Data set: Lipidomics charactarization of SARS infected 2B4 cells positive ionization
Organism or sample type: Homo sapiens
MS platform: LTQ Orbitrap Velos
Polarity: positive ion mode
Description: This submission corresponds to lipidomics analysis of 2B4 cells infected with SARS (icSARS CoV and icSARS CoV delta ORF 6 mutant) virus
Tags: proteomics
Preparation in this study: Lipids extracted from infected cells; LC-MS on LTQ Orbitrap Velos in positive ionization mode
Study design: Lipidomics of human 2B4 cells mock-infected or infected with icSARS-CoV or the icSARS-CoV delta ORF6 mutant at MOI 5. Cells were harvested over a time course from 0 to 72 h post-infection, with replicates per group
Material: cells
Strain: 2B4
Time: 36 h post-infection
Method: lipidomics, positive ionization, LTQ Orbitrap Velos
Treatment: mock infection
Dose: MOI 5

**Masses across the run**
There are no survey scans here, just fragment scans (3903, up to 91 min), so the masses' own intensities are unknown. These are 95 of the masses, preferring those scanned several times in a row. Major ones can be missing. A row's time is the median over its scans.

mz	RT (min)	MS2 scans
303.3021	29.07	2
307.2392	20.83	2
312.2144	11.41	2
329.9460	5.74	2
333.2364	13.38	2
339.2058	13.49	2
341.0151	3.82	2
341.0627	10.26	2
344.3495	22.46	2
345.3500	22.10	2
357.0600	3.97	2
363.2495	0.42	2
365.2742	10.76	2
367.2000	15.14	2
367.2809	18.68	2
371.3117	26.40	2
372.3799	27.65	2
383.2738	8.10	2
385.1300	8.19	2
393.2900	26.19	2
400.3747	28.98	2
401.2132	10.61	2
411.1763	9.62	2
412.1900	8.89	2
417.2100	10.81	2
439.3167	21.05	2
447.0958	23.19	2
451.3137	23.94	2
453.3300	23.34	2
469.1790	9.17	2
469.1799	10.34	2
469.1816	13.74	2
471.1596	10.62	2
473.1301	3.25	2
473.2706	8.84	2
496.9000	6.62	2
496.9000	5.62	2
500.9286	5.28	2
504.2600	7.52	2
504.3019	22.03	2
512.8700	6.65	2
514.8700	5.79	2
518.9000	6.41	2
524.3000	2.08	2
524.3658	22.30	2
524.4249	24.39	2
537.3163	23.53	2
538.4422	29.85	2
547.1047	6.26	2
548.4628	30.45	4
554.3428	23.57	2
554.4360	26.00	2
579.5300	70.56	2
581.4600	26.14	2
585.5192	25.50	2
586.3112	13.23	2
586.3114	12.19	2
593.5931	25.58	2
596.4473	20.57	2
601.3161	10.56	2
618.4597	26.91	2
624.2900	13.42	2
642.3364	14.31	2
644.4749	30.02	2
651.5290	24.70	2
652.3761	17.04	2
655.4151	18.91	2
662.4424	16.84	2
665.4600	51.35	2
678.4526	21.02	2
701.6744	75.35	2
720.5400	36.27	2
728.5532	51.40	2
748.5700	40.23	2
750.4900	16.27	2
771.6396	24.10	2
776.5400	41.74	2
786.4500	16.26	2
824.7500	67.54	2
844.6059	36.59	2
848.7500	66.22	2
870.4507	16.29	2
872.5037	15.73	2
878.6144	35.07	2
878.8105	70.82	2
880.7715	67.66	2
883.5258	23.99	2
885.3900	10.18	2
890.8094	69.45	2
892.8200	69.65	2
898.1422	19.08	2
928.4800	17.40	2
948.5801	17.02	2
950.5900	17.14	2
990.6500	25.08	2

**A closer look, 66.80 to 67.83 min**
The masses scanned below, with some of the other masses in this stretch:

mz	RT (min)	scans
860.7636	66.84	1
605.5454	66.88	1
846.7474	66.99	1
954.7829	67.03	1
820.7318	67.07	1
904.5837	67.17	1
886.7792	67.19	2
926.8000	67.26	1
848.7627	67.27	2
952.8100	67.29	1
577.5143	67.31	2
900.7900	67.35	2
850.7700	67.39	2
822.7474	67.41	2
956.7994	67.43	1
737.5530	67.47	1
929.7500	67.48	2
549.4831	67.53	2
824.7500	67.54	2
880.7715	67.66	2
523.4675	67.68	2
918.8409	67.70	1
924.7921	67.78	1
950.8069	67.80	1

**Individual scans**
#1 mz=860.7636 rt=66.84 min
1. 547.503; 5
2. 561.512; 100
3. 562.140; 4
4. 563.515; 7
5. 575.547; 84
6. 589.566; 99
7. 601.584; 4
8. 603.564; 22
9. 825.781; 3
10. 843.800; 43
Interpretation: Composition C54H102NO6+; not identified further. A better scan would help confirm this.

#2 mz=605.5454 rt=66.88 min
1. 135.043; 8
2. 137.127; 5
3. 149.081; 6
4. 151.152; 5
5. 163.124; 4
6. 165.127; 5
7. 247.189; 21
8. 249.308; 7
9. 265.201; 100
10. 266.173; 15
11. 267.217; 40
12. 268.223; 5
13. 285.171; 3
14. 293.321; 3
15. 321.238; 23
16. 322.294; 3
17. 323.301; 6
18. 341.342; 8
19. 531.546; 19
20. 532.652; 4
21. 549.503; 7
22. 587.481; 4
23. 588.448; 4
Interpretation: Mass differences fit C2H2O3 to 531.546. Composition C39H73O4+; not identified further. A better scan would help confirm this.

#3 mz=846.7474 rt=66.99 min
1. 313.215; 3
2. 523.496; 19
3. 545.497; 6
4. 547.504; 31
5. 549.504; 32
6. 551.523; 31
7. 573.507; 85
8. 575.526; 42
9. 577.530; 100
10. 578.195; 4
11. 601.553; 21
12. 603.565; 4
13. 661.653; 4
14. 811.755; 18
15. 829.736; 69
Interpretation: Tentative composition C53H100NO6+. A better scan would help confirm this.

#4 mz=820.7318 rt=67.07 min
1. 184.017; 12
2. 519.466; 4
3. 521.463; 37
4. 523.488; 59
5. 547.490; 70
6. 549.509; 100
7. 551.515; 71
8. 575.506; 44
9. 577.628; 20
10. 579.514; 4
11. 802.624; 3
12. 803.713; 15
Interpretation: Tentative composition C51H98NO6+.

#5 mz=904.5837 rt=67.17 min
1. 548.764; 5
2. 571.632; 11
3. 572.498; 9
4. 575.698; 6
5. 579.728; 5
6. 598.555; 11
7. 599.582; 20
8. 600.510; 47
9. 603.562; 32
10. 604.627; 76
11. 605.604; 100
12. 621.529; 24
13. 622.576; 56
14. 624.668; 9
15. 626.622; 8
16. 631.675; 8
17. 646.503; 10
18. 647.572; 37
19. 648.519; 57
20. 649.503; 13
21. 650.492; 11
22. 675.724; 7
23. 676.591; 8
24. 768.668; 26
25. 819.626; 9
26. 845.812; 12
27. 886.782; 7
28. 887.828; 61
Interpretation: Tentative composition C47H87NO13P+. A better scan would help confirm this.

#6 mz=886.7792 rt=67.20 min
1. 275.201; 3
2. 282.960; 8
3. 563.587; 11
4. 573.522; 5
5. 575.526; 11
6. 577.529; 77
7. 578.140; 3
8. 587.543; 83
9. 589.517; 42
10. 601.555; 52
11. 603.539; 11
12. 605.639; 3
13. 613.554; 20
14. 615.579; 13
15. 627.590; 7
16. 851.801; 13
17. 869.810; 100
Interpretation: Composition C56H104NO6+; not identified further.

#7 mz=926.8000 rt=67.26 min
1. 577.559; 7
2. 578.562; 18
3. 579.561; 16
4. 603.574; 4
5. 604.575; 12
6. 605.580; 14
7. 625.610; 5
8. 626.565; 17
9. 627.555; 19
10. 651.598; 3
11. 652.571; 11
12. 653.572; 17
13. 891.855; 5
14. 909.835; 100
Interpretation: Tentative composition C59H106NO6+. What was isolated is the M+2 isotope of that ion.

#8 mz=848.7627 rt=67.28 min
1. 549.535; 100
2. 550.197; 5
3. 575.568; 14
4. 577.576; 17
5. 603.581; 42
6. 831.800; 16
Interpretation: Tentative composition C53H102NO6+. A better scan would help confirm this.

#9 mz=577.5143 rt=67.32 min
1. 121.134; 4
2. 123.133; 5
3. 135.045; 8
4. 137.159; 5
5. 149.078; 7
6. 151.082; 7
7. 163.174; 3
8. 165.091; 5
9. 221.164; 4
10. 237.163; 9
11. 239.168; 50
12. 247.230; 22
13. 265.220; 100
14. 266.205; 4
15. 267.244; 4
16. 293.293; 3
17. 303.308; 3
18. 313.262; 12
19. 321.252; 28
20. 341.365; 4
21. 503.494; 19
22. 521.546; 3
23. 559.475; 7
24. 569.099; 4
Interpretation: Composition C37H69O4+; not identified further. A better scan would help confirm this.

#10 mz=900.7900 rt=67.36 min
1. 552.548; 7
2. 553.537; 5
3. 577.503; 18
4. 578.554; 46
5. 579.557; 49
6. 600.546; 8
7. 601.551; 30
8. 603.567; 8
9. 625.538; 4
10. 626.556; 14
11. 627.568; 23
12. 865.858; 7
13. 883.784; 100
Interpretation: Tentative composition C57H106NO6+. A better scan would help confirm this.

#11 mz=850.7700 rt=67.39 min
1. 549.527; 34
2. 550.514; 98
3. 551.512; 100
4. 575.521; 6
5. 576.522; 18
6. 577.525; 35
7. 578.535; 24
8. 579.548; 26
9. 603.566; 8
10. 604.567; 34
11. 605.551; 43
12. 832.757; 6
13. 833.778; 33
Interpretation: Composition C53H102NO6+; not identified further. What was isolated is the M+2 isotope of that ion.

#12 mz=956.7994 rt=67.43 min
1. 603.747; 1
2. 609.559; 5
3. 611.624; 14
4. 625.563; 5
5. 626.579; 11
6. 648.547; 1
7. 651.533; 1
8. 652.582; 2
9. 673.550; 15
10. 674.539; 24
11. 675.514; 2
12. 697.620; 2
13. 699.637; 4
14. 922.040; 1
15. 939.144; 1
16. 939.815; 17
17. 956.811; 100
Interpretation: Tentative composition C63H106NO5+. A better scan would help confirm this.

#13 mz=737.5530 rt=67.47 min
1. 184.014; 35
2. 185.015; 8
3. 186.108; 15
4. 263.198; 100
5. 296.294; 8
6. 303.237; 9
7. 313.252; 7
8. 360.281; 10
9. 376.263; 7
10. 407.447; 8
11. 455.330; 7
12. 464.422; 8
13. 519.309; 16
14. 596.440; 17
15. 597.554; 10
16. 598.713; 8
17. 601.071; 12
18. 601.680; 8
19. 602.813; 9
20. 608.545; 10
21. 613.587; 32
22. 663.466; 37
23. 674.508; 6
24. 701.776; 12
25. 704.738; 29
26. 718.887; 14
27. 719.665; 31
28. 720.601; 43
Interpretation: Tentative composition C42H78N2O6P+. A better scan would help confirm this.

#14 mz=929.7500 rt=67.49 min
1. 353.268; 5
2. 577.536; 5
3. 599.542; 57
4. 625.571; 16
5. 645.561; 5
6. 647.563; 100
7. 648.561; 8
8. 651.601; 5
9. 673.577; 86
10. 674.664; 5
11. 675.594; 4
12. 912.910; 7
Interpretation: Composition C59H102NaO6+; not identified further. A better scan would help confirm this.

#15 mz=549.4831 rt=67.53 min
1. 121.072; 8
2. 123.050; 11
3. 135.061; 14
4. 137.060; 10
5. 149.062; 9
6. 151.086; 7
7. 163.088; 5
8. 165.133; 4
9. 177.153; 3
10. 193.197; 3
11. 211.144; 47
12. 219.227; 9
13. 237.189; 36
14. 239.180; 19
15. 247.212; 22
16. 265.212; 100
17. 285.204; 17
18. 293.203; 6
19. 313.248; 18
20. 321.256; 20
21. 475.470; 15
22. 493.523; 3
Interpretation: Tentative composition C35H65O4+. A better scan would help confirm this.

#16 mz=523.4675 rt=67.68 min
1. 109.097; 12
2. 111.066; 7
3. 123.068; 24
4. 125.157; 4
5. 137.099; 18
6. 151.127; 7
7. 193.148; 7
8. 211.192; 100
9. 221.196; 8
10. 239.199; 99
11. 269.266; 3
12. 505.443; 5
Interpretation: Composition C33H63O4+; not identified further. A better scan would help confirm this.

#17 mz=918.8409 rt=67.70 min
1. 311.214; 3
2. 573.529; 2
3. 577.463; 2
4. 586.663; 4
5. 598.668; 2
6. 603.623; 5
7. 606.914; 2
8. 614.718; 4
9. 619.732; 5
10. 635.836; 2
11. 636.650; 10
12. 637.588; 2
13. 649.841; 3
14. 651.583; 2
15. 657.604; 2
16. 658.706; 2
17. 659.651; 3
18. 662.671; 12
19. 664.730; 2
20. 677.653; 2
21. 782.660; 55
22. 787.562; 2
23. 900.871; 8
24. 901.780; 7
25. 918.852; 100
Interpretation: Tentative composition C58H112NO6+.

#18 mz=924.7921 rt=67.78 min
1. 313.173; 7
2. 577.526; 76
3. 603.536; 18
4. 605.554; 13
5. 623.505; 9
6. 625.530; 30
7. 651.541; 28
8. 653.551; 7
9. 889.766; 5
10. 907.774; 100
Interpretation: Tentative composition C59H106NO6+. A better scan would help confirm this.

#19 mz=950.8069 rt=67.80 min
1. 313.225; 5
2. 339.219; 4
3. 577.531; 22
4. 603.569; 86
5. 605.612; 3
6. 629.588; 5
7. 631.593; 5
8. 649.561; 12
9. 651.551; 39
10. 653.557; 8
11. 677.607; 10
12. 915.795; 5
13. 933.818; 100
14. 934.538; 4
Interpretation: Composition C61H108NO6+; not identified further. A better scan would help confirm this.

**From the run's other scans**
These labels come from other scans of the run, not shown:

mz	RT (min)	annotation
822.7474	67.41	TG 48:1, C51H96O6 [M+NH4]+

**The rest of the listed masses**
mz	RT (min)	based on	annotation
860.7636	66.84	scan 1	probably C54H102NO6+
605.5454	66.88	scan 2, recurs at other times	probably C39H73O4+ (perhaps background, or a peak's tail)
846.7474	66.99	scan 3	tentatively C53H100NO6+
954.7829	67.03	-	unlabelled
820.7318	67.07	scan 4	tentatively C51H98NO6+
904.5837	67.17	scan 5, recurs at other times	tentatively C47H87NO13P+ (perhaps background, or a peak's tail)
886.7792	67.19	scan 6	probably C56H104NO6+
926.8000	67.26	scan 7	perhaps an isotope peak of C59H106NO6+
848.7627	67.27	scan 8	tentatively C53H102NO6+
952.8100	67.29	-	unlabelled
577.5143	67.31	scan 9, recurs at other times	probably C37H69O4+ (perhaps background, or a peak's tail)
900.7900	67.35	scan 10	tentatively C57H106NO6+
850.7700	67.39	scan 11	perhaps an isotope peak of C53H102NO6+
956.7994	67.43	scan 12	tentatively C63H106NO5+
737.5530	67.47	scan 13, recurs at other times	tentatively C42H78N2O6P+ (perhaps background, or a peak's tail)
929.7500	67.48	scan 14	probably C59H102NaO6+
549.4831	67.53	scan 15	tentatively C35H65O4+
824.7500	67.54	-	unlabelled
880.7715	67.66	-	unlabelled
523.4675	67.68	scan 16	probably C33H63O4+
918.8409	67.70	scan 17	tentatively C58H112NO6+
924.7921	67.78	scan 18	tentatively C59H106NO6+
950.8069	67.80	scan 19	probably C61H108NO6+